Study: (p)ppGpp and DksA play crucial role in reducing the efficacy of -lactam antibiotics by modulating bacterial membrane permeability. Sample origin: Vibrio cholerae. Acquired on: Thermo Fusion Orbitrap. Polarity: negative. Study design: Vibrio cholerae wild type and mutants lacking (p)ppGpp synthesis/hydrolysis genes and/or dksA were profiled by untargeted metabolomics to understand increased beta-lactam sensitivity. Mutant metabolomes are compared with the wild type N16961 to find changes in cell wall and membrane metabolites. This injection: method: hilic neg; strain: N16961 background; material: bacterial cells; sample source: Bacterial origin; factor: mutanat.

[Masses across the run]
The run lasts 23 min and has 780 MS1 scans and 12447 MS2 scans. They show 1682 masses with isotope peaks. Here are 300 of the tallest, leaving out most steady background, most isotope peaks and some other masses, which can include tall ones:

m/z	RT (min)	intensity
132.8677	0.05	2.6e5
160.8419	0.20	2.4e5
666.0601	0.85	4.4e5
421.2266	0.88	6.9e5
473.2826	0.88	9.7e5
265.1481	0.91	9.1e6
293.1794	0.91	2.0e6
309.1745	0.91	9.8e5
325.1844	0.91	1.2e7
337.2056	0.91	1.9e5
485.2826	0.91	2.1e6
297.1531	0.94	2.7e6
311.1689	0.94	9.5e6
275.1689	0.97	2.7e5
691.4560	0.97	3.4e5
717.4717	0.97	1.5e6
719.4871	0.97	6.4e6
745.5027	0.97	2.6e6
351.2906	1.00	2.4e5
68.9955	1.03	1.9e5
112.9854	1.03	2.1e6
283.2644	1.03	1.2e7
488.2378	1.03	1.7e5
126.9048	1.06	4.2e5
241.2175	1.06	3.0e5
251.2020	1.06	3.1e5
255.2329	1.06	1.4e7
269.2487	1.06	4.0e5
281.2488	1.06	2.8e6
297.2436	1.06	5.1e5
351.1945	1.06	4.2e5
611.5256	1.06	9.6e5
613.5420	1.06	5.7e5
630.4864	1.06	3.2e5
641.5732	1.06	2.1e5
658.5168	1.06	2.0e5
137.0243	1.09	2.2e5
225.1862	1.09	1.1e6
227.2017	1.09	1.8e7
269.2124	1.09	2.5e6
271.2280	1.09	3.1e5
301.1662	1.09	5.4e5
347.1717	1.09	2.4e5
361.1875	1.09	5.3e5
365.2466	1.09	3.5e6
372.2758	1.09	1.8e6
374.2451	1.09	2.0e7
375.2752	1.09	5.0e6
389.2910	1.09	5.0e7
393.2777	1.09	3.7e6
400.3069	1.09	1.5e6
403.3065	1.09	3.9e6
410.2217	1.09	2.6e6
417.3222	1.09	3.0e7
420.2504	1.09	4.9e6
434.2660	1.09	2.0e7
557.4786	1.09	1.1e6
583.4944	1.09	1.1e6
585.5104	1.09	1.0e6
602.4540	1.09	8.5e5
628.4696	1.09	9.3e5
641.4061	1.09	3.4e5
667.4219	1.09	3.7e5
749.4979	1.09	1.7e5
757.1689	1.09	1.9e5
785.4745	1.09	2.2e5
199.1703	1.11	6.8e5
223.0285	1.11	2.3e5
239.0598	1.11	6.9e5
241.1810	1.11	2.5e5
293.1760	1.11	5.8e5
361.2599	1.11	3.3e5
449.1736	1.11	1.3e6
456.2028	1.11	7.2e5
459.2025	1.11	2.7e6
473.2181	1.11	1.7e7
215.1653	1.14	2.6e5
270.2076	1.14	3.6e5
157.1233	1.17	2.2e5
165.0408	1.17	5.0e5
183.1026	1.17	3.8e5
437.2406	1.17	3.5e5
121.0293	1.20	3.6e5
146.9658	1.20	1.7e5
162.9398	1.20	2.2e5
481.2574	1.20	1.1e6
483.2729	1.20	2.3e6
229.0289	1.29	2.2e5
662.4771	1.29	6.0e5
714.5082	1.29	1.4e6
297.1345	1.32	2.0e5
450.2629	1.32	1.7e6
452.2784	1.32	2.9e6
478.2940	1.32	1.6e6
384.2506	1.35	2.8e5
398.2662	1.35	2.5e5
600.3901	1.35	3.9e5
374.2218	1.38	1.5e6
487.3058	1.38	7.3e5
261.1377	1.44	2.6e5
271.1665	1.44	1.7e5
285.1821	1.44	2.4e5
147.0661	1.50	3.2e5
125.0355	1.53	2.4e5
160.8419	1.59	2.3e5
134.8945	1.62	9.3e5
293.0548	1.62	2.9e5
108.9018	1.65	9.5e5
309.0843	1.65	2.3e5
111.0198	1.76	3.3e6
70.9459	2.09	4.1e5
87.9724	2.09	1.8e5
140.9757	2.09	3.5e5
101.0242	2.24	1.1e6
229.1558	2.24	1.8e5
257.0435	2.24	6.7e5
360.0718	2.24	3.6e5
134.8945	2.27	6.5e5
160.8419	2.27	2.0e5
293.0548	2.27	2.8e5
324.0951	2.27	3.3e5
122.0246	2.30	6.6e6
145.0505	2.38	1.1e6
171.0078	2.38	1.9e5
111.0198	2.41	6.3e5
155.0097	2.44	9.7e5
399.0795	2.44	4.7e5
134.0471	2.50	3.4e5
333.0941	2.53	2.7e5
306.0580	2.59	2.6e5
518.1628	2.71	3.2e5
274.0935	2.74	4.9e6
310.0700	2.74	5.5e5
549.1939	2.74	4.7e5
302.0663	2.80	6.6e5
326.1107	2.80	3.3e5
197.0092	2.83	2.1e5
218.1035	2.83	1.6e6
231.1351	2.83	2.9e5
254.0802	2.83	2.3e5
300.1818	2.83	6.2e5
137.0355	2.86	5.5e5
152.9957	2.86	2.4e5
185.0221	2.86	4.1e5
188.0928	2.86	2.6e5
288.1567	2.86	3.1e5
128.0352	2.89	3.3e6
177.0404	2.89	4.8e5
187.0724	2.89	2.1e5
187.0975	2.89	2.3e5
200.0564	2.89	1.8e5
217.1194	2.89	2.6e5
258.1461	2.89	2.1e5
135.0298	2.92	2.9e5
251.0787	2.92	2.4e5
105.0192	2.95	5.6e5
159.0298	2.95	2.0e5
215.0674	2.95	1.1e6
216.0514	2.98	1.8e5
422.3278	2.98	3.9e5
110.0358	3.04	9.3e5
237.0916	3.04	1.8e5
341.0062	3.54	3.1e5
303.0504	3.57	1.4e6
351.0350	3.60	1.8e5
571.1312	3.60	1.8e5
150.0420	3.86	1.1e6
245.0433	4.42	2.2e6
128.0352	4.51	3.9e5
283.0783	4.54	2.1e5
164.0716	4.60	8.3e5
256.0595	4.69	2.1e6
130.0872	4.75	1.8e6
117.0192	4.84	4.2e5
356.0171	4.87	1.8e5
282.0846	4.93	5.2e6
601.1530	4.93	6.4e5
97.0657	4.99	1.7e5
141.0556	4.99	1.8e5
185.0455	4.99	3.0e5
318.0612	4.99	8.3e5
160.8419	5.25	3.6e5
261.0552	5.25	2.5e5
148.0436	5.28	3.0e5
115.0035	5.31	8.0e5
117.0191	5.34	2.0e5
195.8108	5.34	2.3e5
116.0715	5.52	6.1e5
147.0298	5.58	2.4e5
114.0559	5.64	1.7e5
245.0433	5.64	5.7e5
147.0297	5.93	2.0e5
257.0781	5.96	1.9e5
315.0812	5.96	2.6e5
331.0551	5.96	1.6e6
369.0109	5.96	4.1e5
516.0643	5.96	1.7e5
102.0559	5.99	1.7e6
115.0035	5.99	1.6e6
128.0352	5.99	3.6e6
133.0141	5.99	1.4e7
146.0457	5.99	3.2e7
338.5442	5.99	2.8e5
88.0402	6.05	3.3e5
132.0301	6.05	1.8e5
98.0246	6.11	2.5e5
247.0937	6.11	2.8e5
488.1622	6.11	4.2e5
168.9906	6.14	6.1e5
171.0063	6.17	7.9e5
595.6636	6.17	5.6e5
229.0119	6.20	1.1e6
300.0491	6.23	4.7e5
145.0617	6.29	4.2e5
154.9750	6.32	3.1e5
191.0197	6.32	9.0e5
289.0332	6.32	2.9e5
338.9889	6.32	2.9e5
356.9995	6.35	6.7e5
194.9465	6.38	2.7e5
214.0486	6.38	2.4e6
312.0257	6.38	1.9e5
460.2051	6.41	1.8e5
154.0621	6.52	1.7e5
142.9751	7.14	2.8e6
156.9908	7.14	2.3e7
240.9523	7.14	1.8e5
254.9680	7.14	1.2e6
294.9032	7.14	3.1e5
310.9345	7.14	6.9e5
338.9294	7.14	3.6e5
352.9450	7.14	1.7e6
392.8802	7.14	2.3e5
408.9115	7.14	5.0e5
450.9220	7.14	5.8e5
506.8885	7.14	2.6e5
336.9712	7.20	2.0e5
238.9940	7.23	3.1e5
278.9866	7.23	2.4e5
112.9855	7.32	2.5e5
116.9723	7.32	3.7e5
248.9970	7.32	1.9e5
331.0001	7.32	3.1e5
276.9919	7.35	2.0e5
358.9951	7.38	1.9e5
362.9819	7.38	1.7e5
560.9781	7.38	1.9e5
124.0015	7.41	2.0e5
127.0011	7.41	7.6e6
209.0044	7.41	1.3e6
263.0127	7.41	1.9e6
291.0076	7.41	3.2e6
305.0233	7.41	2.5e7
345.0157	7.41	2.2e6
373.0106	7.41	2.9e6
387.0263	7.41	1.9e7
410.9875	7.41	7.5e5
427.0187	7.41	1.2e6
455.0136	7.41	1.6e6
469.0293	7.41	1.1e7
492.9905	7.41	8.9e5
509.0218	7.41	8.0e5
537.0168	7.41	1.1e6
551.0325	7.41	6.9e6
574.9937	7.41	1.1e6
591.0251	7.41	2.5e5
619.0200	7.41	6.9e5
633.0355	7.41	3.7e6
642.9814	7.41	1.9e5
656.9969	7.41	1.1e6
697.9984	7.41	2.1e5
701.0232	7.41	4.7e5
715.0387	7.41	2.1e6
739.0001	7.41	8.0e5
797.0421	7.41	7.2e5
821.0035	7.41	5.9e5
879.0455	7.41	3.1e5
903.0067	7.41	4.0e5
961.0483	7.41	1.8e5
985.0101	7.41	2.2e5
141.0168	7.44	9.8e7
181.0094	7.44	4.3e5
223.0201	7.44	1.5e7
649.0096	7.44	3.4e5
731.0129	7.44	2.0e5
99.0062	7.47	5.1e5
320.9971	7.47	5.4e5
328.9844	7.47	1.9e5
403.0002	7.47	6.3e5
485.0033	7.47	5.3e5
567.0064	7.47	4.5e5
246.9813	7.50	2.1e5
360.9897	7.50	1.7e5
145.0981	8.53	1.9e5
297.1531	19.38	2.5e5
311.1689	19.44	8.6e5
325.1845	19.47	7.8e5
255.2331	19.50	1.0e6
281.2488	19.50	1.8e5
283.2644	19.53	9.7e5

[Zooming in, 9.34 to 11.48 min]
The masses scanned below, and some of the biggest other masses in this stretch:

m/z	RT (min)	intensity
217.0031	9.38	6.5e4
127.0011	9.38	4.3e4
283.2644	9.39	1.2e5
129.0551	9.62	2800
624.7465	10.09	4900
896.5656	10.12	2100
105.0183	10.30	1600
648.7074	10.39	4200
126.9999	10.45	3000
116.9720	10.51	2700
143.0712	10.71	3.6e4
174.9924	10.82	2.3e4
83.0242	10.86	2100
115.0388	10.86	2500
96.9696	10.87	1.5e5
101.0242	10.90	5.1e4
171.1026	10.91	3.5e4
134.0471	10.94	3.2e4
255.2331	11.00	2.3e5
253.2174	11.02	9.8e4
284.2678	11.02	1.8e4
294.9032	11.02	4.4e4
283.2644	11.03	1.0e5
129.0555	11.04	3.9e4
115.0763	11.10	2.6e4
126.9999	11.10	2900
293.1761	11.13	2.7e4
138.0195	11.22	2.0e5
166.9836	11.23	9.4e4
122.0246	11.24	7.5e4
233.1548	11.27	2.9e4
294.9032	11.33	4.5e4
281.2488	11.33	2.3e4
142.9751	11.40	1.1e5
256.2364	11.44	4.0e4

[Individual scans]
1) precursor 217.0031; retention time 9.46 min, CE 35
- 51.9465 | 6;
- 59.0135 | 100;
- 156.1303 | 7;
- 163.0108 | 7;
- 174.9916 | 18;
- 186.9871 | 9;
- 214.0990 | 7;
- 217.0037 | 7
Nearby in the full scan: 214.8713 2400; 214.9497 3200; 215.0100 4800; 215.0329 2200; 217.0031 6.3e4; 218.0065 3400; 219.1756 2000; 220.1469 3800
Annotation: Mass differences fit C2H2O to 174.9916. No formula scored well. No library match.

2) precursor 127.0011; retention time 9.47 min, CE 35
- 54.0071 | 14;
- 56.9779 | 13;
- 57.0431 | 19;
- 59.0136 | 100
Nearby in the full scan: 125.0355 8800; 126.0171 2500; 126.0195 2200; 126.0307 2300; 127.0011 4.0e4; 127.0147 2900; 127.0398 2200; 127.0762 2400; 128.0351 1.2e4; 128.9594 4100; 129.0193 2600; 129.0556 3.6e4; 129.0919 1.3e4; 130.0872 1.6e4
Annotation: Likely formula C3H6O4 ([M+Na-2H]-, ion C3H4NaO4-). Another ion of the same compound would help confirm this.
Fragment ions: 59.0136 C2H3O2- (loss of CHNaO2)

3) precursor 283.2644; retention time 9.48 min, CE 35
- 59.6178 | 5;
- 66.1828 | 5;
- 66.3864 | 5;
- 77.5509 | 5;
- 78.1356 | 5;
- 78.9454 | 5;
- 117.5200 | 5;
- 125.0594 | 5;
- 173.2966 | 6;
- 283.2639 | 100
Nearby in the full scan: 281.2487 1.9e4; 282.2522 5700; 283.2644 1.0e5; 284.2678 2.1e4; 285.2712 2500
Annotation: The ion is C18H35O2-. A better scan would help confirm this.

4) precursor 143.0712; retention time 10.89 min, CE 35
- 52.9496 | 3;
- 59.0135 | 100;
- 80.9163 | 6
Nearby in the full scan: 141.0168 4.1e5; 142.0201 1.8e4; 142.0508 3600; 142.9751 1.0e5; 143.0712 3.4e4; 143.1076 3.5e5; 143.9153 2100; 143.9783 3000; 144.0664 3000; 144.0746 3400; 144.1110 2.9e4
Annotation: Likely formula C7H12O3 ([M-H]-, ion C7H11O3-). The spectrum may be mixed.
Fragment ions: 59.0135 C2H3O2- (loss of C5H8O)

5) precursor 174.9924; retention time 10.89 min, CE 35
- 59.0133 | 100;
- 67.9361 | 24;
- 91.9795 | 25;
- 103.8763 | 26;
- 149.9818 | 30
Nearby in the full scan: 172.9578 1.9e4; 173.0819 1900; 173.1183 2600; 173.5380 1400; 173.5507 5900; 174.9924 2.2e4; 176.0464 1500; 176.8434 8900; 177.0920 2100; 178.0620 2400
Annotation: Likely inorganic or metal-containing ion.

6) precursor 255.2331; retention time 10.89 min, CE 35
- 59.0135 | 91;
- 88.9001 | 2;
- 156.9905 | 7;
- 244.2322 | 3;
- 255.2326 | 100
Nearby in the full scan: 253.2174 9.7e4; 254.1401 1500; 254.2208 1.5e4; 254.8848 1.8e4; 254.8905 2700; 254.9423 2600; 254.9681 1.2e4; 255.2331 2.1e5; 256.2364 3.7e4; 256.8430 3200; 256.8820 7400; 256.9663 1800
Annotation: Likely formula C16H32O2 ([M-H]-, ion C16H31O2-).
Structure candidates for C16H32O2 [M-H]-, most likely first: tetradecan-2-yl acetate, CCCCCCCCCCCCC(C)OC(C)=O (0.05) | Tetradecyl acetate, CCCCCCCCCCCCCCOC(C)=O (0.05) | tetradecan-7-yl acetate, CCCCCCCC(CCCCCC)OC(C)=O (0.04) | tetradecan-6-yl acetate, CCCCCCCCC(CCCCC)OC(C)=O (0.03) | none of these (0.83)
Fragment ions: 255.2326 C16H31O2- (precursor) | 59.0135 C2H3O2- (loss of C14H28)

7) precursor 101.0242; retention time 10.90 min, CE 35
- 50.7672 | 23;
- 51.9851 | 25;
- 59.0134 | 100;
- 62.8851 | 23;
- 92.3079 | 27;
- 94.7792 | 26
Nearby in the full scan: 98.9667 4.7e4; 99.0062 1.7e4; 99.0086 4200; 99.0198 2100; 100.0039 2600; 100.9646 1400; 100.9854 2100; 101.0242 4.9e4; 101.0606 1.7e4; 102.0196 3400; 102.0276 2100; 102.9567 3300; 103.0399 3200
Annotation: The ion is C4H5O3-. A better scan would help confirm this. Some main peaks are unassigned, so the spectrum may be mixed.

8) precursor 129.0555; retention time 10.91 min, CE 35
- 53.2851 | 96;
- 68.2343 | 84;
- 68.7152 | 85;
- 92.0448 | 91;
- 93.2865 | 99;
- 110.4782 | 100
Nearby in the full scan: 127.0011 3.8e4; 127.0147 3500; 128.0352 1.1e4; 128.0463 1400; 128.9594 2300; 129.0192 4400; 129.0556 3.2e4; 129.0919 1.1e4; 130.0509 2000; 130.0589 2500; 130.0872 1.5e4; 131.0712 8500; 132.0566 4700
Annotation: The ion is C6H9O3-. A better scan would help confirm this. Some main peaks are unassigned, so the spectrum may be mixed.

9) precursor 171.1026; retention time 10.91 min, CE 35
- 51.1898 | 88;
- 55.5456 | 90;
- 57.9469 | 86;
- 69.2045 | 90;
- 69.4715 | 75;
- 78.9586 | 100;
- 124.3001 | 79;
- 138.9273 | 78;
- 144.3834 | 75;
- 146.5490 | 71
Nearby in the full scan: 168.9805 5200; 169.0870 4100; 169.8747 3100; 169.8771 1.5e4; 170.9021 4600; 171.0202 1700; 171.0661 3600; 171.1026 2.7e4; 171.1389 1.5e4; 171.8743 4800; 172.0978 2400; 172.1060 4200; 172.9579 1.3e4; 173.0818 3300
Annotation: The ion is C9H15O3-. A better scan would help confirm this. Some main peaks are unassigned, so the spectrum may be mixed.

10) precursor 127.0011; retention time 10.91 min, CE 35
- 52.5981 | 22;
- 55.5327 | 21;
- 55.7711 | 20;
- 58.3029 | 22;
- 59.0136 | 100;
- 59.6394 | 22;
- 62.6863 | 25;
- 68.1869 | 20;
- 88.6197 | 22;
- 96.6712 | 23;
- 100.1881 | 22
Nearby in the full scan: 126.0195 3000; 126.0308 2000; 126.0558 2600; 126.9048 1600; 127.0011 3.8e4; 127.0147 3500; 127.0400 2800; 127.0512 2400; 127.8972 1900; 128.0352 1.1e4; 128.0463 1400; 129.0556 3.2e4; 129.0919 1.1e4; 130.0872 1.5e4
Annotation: Best ion formula, uncertain: C3H4NaO4-. Another ion of the same compound would help confirm this. Some main peaks are unassigned, so the spectrum may be mixed.

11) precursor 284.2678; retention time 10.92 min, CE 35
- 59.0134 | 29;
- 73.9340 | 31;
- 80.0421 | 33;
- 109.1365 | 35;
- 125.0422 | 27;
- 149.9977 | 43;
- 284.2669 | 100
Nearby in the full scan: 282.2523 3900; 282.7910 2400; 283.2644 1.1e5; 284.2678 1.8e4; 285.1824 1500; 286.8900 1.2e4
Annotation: The ion is C18H35O2-. What was isolated is the M+1 isotope of that ion.

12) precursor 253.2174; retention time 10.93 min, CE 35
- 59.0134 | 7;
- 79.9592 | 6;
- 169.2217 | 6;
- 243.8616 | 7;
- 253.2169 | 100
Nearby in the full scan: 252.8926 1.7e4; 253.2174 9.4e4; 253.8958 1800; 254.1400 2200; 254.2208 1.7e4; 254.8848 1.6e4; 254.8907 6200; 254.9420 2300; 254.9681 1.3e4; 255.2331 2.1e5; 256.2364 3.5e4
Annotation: Best ion formula, uncertain: C16H29O2-. A better scan would help confirm this.

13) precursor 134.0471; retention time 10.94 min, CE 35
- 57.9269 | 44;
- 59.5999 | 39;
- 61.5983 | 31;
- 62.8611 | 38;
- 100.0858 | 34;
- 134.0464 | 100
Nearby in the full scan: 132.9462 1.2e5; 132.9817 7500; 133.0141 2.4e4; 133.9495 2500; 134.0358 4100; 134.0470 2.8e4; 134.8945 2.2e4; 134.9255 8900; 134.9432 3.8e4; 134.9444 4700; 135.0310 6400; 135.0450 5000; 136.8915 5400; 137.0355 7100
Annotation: The ion is C5H4N5-. A better scan would help confirm this. Some main peaks are unassigned, so the spectrum may be mixed.

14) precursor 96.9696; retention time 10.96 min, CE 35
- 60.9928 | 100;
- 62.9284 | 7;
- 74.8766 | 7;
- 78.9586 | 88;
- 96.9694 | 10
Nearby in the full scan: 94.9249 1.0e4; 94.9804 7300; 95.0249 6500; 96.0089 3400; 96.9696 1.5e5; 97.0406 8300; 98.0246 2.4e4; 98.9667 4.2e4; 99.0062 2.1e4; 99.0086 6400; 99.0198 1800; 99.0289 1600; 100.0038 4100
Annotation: Likely formula CH3ClO3 ([M-H]-, ion CH2ClO3-). A better scan would help confirm this.
Structure candidates, most likely first: chloromethanetriol, OC(O)(O)Cl as [M-H]- (0.22) | Carbonic acid, O=C(O)O as [M+Cl]- (0.06) | none of these (0.72)
Fragment ions: 96.9694 CH2ClO3- (precursor) | 78.9586 CClO2- (loss of H2O) | 60.9928 CHO3- (loss of HCl)

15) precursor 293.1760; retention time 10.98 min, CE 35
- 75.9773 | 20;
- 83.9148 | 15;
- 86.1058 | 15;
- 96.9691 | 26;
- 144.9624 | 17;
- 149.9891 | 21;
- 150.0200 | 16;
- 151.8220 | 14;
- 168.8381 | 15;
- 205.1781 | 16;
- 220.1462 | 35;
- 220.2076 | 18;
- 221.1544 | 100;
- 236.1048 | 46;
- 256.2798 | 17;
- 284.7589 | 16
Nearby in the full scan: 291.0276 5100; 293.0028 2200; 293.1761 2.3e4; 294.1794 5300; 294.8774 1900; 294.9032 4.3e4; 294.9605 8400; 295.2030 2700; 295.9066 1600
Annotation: The ion is C17H25O4-. Some main peaks are unassigned, so the spectrum may be mixed.

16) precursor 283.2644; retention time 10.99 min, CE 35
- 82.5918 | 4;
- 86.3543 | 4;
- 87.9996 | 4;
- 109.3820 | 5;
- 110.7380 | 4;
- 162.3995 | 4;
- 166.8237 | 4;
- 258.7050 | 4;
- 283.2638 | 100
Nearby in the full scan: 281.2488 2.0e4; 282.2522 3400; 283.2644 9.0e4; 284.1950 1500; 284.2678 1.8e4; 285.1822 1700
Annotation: Best ion formula, uncertain: C18H35O2-. A better scan would help confirm this.

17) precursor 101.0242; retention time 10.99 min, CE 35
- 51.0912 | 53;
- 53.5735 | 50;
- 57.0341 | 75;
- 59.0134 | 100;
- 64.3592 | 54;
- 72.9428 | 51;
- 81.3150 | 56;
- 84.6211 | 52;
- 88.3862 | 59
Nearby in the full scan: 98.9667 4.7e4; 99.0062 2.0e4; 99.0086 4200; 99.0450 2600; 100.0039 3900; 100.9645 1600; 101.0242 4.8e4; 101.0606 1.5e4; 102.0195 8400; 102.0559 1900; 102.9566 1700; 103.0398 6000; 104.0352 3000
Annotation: Best ion formula, uncertain: C4H5O3-. Some main peaks are unassigned, so the spectrum may be mixed.

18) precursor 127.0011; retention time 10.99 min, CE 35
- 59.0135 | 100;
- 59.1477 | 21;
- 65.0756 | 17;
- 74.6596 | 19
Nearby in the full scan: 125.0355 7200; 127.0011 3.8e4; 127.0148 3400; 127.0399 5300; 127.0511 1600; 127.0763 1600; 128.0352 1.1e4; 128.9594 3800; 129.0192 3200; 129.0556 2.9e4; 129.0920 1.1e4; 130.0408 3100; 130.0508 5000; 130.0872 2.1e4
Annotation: Likely formula C3H6O4 ([M+Na-2H]-, ion C3H4NaO4-). Another ion of the same compound would help confirm this.
Fragment ions: 59.0135 C2H3O2- (loss of CHNaO2)

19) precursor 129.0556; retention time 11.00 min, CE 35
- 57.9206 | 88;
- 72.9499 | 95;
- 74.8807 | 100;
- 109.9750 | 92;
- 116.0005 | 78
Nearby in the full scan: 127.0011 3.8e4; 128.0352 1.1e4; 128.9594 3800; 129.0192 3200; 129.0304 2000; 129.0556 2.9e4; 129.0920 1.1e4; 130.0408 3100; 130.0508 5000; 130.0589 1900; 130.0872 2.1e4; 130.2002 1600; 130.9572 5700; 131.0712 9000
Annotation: The ion is C6H9O3-. A better scan would help confirm this. Some main peaks are unassigned, so the spectrum may be mixed.

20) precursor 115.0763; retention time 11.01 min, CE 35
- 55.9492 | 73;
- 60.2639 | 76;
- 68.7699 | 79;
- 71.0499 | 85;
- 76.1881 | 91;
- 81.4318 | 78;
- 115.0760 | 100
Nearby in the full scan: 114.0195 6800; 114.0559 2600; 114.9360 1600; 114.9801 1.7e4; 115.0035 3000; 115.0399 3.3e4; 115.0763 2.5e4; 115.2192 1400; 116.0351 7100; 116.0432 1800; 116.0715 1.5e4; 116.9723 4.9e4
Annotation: Best ion formula, uncertain: C6H11O2-. Some main peaks are unassigned, so the spectrum may be mixed. The spectrum may be mixed.

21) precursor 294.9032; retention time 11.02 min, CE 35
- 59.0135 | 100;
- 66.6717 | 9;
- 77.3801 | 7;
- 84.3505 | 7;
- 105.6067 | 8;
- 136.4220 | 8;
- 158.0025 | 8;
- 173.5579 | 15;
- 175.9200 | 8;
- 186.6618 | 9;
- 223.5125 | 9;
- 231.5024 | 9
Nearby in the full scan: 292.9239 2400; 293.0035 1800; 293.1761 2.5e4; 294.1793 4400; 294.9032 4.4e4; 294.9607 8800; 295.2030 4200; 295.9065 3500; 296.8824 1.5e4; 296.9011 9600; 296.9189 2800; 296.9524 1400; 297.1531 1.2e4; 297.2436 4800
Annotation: Likely salt cluster ion: C4H6O8ClK2-. A better scan would help confirm this.

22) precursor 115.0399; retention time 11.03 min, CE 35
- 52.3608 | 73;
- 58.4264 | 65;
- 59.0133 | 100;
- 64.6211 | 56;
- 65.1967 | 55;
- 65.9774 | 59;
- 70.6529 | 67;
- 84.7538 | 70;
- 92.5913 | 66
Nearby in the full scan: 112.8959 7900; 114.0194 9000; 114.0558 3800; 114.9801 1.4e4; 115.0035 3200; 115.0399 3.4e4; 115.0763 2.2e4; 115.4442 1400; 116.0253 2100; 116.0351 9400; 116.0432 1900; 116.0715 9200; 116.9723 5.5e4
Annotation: The ion is C5H7O3-. A better scan would help confirm this. Some main peaks are unassigned, so the spectrum may be mixed. The spectrum may be mixed.

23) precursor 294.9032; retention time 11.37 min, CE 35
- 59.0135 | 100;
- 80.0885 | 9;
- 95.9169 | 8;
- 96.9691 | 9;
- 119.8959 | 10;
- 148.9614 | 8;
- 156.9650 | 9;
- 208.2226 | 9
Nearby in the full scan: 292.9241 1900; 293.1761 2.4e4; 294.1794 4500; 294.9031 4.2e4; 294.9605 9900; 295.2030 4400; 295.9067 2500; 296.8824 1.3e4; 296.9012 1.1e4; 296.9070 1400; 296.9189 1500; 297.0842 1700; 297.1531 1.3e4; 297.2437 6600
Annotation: Likely salt cluster ion: C4H6O8ClK2-. A better scan would help confirm this.

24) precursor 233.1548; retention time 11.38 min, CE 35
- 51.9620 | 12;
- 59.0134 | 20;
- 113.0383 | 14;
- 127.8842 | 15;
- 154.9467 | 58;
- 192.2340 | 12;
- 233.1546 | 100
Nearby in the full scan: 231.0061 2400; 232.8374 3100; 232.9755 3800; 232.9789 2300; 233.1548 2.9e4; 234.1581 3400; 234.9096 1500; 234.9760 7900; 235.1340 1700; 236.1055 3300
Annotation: Best ion formula, uncertain: C15H21O2-. A better scan would help confirm this.

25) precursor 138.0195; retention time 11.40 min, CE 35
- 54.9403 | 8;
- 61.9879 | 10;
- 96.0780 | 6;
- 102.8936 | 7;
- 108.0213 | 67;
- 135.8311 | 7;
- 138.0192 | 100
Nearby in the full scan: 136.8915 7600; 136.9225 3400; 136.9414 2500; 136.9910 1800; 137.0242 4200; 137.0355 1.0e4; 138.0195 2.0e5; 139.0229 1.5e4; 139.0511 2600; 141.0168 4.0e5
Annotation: The ion is C6H4NO3-.

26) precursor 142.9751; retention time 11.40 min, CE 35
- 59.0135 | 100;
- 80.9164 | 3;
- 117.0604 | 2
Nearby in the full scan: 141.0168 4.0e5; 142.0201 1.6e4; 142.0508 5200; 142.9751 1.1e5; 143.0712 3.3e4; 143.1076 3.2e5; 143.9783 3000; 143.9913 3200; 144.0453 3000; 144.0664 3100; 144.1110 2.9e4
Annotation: Best ion formula, uncertain: C2H4ClO5-. Another ion of the same compound would help confirm this. The spectrum may be mixed.

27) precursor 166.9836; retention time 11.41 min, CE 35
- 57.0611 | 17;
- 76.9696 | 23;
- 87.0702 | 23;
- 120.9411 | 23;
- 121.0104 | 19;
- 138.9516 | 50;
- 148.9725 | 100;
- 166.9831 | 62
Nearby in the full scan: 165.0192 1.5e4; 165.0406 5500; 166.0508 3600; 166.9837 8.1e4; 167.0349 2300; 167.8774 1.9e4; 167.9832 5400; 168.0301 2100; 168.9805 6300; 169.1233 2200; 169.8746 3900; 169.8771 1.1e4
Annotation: Likely inorganic or metal-containing ion.

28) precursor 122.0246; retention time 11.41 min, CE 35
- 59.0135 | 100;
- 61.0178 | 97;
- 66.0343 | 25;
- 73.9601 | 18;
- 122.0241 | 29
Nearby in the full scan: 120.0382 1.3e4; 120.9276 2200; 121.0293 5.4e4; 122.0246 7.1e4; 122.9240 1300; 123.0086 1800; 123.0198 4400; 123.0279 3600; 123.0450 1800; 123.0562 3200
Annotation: Best ion formula, uncertain: C6H4NO2-.

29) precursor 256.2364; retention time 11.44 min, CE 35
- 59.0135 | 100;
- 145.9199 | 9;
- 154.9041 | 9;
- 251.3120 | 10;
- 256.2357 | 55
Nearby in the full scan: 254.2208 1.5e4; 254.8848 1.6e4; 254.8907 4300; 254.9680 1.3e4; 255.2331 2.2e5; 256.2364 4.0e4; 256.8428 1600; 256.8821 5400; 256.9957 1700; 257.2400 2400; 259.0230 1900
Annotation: Likely formula C16H32O2 ([M-H]-, ion C16H31O2-). What was isolated is the M+1 isotope of that ion.

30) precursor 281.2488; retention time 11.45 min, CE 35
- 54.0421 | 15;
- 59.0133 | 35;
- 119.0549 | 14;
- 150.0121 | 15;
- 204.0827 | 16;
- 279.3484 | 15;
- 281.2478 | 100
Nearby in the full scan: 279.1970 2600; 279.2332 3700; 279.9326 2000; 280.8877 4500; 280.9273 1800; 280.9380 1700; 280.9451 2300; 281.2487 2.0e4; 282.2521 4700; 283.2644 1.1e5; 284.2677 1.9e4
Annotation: Best ion formula, uncertain: C18H33O2-. A better scan would help confirm this.

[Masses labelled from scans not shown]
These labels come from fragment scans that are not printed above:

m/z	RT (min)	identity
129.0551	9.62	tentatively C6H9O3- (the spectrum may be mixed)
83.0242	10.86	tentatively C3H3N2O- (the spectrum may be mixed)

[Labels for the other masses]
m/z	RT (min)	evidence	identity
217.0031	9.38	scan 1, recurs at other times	no label (perhaps background, or a peak's tail)
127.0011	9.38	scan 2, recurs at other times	probably C3H6O4 [M+Na-2H]- (perhaps background, or a peak's tail)
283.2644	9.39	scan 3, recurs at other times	probably C18H35O2- (perhaps background, or a peak's tail)
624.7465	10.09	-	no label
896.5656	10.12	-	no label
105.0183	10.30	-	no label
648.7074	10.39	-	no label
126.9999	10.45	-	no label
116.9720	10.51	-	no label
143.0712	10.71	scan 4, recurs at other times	probably C7H12O3 [M-H]- (the spectrum may be mixed) (perhaps background, or a peak's tail)
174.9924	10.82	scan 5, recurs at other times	probably an inorganic or metal-containing ion (perhaps background, or a peak's tail)
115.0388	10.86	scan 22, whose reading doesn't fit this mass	no label
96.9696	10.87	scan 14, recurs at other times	probably CH3ClO3 [M-H]- (perhaps background, or a peak's tail)
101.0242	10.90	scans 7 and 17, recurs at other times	probably C4H5O3- (the spectrum may be mixed) (perhaps background, or a peak's tail)
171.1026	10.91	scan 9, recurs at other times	probably C9H15O3- (the spectrum may be mixed) (perhaps background, or a peak's tail)
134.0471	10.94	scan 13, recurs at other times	probably C5H4N5- (the spectrum may be mixed) (perhaps background, or a peak's tail)
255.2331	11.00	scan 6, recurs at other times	probably C16H32O2 [M-H]- (perhaps background, or a peak's tail)
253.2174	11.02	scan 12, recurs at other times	tentatively C16H29O2- (perhaps background, or a peak's tail)
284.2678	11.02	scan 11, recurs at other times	perhaps an isotope peak of C18H35O2- (perhaps background, or a peak's tail)
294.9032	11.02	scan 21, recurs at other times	probably a salt cluster ion (perhaps background, or a peak's tail)
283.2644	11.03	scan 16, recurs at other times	tentatively C18H35O2- (perhaps background, or a peak's tail)
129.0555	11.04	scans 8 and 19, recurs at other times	probably C6H9O3- (the spectrum may be mixed) (perhaps background, or a peak's tail)
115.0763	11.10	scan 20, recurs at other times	tentatively C6H11O2- (the spectrum may be mixed) (perhaps background, or a peak's tail)
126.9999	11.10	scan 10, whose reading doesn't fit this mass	no label
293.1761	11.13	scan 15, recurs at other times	probably C17H25O4- (the spectrum may be mixed) (perhaps background, or a peak's tail)
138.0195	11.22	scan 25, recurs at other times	probably C6H4NO3- (perhaps background, or a peak's tail)
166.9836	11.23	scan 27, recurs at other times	probably an inorganic or metal-containing ion (perhaps background, or a peak's tail)
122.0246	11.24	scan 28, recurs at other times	tentatively C6H4NO2- (perhaps background, or a peak's tail)
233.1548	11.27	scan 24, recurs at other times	tentatively C15H21O2- (perhaps background, or a peak's tail)
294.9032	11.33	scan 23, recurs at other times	probably a salt cluster ion (perhaps background, or a peak's tail)
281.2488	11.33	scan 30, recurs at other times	tentatively C18H33O2- (perhaps background, or a peak's tail)
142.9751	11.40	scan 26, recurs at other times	tentatively C2H4ClO5- (the spectrum may be mixed) (perhaps background, or a peak's tail)
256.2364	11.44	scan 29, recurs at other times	perhaps an isotope peak of C16H31O2- (perhaps background, or a peak's tail)